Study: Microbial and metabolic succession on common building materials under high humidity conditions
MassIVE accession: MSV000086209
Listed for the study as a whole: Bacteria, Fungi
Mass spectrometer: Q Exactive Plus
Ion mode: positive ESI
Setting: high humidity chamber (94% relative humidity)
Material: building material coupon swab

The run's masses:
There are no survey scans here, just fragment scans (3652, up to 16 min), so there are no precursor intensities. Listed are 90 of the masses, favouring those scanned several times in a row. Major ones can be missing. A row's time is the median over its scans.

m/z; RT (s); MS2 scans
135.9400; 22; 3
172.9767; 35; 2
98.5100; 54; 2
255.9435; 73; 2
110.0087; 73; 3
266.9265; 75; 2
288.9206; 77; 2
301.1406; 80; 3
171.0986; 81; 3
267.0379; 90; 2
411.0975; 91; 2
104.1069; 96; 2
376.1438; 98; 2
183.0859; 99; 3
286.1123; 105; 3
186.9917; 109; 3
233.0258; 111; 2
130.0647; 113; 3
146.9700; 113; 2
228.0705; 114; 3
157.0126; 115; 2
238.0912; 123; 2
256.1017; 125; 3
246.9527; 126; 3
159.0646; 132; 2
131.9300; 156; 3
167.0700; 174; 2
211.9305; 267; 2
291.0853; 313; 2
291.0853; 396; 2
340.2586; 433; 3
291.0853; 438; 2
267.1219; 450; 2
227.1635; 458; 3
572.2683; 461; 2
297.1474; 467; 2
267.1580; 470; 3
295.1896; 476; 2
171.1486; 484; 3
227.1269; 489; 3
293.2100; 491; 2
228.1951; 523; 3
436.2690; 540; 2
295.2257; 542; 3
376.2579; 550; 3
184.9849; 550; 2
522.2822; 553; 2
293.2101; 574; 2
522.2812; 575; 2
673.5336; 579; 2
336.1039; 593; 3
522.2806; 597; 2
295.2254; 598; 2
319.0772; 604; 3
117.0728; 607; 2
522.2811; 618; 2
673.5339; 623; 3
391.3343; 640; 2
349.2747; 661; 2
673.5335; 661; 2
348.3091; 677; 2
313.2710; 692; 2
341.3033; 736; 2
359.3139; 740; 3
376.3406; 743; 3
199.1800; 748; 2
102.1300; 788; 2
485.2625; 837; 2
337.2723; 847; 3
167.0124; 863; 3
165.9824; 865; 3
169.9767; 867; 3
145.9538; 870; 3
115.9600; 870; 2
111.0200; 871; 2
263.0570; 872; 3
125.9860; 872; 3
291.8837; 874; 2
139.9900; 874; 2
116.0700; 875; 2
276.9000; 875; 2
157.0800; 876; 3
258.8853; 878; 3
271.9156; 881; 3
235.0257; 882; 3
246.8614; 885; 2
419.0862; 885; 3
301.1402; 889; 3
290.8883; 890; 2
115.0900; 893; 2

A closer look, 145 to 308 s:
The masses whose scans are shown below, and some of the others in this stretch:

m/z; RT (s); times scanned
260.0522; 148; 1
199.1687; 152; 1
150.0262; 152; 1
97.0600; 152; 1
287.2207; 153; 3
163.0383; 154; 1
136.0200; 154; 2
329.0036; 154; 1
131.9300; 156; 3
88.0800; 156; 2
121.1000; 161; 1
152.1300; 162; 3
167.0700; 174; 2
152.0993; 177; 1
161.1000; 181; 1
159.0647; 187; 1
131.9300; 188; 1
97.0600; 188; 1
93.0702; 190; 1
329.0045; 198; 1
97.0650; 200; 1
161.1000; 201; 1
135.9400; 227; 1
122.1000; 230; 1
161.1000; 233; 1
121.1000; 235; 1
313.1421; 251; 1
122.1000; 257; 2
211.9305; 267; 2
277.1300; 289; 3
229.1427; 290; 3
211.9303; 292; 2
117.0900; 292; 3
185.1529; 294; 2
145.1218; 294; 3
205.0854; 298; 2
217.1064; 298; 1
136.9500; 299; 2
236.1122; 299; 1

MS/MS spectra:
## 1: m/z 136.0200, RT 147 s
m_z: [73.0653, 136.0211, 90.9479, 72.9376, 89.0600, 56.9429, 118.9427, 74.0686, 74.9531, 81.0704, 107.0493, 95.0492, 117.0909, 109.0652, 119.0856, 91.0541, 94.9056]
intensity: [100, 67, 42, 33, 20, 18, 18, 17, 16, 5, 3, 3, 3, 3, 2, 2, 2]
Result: Not annotated.

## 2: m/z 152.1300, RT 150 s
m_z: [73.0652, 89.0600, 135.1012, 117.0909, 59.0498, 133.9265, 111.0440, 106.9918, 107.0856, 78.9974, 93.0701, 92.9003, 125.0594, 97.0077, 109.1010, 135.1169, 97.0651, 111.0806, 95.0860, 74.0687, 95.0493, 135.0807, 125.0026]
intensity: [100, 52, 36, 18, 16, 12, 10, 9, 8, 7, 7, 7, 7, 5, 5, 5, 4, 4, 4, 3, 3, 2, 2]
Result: Fragments with one fitting formula: 107.0856 C8H11+, 93.0701 C7H9+.

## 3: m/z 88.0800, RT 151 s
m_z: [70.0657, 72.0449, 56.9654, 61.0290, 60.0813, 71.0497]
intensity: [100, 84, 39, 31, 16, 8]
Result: No confident match or formula.

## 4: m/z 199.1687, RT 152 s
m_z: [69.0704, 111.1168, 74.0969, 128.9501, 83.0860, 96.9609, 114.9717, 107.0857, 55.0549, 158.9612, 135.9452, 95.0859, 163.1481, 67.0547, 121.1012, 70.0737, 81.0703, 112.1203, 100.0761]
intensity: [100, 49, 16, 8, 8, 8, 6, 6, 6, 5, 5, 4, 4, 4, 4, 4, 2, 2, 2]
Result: Likely formula C12H22O2 ([M+H]+, ion C12H23O2+). Confidence 0.90.
Peaks: 55.0549: C4H7+; 67.0547: C5H7+; 69.0704: C5H9+; 83.0860: C6H11+; 95.0859: C7H11+; 107.0857: C8H11+; 111.1168: C8H15+ (C4H8O2 lost); 163.1481: C12H19+ (2 H2O lost)

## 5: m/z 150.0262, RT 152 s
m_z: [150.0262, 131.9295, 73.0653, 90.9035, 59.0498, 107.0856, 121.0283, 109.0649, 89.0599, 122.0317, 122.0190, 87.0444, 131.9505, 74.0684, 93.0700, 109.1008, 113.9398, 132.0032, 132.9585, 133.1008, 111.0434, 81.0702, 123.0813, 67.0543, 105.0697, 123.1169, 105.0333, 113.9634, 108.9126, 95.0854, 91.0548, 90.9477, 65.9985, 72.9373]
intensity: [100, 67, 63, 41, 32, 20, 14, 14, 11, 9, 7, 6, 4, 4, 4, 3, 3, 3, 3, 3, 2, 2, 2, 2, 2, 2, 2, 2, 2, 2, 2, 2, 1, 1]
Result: The ion is C8H5O3+. What was isolated is the M+1 isotope of that ion.

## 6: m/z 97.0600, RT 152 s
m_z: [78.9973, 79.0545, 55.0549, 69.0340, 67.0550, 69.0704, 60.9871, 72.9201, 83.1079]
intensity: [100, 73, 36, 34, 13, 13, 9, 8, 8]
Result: No annotation.

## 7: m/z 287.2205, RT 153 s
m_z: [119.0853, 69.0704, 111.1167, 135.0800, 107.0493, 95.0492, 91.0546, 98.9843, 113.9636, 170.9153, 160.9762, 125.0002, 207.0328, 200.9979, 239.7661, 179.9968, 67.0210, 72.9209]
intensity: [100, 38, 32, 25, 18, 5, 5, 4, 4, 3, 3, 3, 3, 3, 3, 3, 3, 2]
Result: [M+H]+ of C16H30O4, probably 2,2,4-Trimethyl-1,3-pentadienol diisobutyrate, CC(C)C(=O)OCC(C)(C)C(OC(=O)C(C)C)C(C)C. Confidence 0.81.
Structure candidates for C16H30O4 [M+H]+, most likely first: 2,2,4-Trimethyl-1,3-pentadienol diisobutyrate, CC(C)C(=O)OCC(C)(C)C(OC(=O)C(C)C)C(C)C 0.81; none of these 0.19
Peaks: 69.0704: C5H9+; 91.0546: C7H7+; 95.0492: C6H7O+; 107.0493: C7H7O+; 111.1167: C8H15+; 119.0853: C9H11+; 135.0800: C9H11O+

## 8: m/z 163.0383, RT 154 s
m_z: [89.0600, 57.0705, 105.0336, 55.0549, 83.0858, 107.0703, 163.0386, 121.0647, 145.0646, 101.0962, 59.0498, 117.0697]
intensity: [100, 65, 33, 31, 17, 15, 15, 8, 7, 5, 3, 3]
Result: The ion is C9H7O3+. Another ion of the same compound would help confirm this. Much of the strong signal is not assigned to this ion.

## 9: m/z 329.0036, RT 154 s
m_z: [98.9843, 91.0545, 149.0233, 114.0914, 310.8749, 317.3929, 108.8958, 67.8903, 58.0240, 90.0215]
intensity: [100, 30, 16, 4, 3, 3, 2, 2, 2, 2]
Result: Fragments with one fitting formula: 91.0545 C7H7+. Tentative formulas, best first: C12H10O9P+ 0.33.

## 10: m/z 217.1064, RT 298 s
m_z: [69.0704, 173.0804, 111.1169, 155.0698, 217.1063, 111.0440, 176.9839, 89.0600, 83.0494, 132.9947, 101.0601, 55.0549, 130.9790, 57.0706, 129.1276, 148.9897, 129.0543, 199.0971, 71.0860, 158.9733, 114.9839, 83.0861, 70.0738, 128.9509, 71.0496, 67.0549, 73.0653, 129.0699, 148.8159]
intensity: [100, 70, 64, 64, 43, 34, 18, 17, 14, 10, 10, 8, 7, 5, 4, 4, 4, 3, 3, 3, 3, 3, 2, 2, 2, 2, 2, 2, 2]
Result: Likely formula C10H16O5 ([M+H]+, ion C10H17O5+). Confidence 0.88.
Peaks: 55.0549: C4H7+; 57.0706: C4H9+; 69.0704: C5H9+; 83.0494: C5H7O+; 89.0600: C4H9O2+; 101.0601: C5H9O2+; 111.0440: C6H7O2+; 111.1169: C8H15+; 129.1276: C8H17O+ (C2O4 lost); 155.0698: C8H11O3+ (C2H6O2 lost); 173.0804: C8H13O4+ (C2H4O lost); 217.1063: precursor

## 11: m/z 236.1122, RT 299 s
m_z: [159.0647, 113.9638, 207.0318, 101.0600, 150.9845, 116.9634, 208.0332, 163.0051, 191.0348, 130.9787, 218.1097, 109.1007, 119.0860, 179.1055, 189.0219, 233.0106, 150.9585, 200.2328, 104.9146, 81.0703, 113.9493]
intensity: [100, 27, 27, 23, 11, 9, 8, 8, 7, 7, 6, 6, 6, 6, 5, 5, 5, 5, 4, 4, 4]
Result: Tentatively triacetin, CC(=O)OCC(COC(C)=O)OC(C)=O (C9H14O6, [M+NH4]+). Confidence 0.56.
Structure candidates for C9H14O6 [M+NH4]+, most likely first: triacetin, CC(=O)OCC(COC(C)=O)OC(C)=O 0.56; 1,1-diacetyloxypropan-2-yl acetate, CC(=O)OC(C)C(OC(C)=O)OC(C)=O 0.08; none of these 0.36
Peaks: 81.0703: C6H9+; 101.0600: C5H9O2+; 109.1007: C8H13+; 159.0647: C7H11O4+ (C2H7NO2 lost)

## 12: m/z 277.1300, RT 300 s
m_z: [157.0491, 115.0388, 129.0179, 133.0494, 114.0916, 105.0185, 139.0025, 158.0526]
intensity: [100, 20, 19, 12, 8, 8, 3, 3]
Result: Fragments with one fitting formula: 115.0388 C5H7O3+, 114.0916 C6H12NO+, 105.0185 C3H5O4+.

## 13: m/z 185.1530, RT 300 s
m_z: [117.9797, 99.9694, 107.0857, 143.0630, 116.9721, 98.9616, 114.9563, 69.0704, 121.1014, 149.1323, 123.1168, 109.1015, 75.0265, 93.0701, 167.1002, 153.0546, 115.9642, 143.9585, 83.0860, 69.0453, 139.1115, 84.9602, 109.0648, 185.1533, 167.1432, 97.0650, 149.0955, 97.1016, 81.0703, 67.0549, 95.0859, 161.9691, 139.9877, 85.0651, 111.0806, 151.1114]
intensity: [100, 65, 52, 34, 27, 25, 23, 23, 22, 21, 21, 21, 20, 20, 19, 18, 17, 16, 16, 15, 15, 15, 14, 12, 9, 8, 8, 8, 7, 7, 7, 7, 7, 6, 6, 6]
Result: Likely formula C11H20O2 ([M+H]+, ion C11H21O2+). Much of the strong signal is not assigned to this ion.

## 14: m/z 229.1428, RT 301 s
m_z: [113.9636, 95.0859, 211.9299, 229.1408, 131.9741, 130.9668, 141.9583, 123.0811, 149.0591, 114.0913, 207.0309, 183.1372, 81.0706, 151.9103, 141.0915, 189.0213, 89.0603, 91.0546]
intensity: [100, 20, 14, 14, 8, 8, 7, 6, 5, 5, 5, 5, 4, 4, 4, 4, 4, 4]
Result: The ion is C12H21O4+. Another ion of the same compound would help confirm this. Much of the strong signal is not assigned to this ion.

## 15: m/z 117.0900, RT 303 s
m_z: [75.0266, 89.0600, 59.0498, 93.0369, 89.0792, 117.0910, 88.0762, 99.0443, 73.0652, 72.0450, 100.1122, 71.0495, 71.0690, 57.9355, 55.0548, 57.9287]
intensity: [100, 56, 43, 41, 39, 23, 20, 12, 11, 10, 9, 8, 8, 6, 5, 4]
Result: Likely formula C6H12O2 ([M+H]+, ion C6H13O2+). Much of the strong signal is not assigned to this ion.

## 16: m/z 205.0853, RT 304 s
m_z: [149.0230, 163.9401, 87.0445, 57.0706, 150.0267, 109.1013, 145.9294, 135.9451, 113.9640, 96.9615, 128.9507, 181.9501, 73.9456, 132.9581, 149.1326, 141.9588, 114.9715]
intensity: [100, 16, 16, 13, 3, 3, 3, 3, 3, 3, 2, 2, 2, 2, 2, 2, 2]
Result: The ion is C12H13O3+. This scan alone may not settle the call. Confidence 0.94.
Structure candidates, most likely first: Monobutyl phthalate, CCCCOC(=O)c1ccccc1C(=O)O as [M+H-H2O]+ 0.20; 5-butan-2-yl-2-benzofuran-1,3-dione, CCC(C)c1ccc2c(c1)C(=O)OC2=O as [M+H]+ 0.04; none of these 0.76
Peaks: 57.0706: C4H9+; 87.0445: C4H7O2+; 149.0230: C8H5O3+ (C4H8 lost)

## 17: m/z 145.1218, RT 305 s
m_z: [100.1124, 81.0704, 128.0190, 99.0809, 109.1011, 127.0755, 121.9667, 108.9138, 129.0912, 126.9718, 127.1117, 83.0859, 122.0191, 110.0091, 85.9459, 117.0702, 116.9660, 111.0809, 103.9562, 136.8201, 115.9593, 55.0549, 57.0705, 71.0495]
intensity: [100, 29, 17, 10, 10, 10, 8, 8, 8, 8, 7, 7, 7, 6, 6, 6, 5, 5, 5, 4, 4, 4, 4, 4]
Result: Likely formula C8H16O2 ([M+H]+, ion C8H17O2+). Much of the strong signal is not assigned to this ion.

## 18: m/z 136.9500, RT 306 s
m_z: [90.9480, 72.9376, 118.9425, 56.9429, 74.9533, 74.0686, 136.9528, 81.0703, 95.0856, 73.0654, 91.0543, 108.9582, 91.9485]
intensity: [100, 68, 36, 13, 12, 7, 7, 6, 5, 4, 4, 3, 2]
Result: Reads as inorganic or metal-containing ion. Confidence 0.80.

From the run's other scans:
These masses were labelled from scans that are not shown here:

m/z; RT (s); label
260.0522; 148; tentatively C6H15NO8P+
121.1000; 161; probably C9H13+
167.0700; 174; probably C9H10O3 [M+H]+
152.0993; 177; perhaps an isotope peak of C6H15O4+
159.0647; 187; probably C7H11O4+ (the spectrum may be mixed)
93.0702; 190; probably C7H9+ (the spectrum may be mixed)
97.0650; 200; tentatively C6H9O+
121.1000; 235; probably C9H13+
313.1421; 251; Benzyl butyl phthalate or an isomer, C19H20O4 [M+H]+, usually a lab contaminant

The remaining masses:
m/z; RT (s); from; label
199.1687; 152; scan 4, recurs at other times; probably C12H22O2 [M+H]+ (perhaps background, or a peak's tail)
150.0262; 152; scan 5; perhaps an isotope peak of C8H5O3+
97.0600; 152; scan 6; not assigned
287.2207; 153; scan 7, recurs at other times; likely 2,2,4-Trimethyl-1,3-pentadienol diisobutyrate, C16H30O4 [M+H]+, usually a lab contaminant (perhaps background, or a peak's tail)
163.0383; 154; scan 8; probably C9H7O3+ (the spectrum may be mixed)
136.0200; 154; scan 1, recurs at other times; not assigned (perhaps background, or a peak's tail)
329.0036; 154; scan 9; not assigned
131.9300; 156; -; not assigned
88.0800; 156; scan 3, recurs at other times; not assigned (perhaps background, or a peak's tail)
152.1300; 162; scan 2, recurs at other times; not assigned (perhaps background, or a peak's tail)
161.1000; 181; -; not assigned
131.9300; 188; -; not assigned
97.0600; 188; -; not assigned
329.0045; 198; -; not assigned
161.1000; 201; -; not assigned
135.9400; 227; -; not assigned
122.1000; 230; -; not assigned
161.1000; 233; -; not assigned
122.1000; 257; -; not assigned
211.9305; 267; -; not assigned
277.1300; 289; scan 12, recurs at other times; not assigned (perhaps background, or a peak's tail)
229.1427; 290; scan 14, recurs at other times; probably C12H21O4+ (the spectrum may be mixed) (perhaps background, or a peak's tail)
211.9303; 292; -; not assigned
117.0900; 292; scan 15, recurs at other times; probably C6H12O2 [M+H]+ (the spectrum may be mixed) (perhaps background, or a peak's tail)
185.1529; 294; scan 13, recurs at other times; probably C11H20O2 [M+H]+ (the spectrum may be mixed) (perhaps background, or a peak's tail)
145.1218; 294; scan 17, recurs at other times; probably C8H16O2 [M+H]+ (the spectrum may be mixed) (perhaps background, or a peak's tail)
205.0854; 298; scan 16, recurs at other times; probably C12H13O3+ (perhaps background, or a peak's tail)
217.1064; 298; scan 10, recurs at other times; probably C10H16O5 [M+H]+ (perhaps background, or a peak's tail)
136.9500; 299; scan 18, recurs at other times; probably an inorganic or metal-containing ion (perhaps background, or a peak's tail)
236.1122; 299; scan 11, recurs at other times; tentatively triacetin, C9H14O6 [M+NH4]+ (perhaps background, or a peak's tail)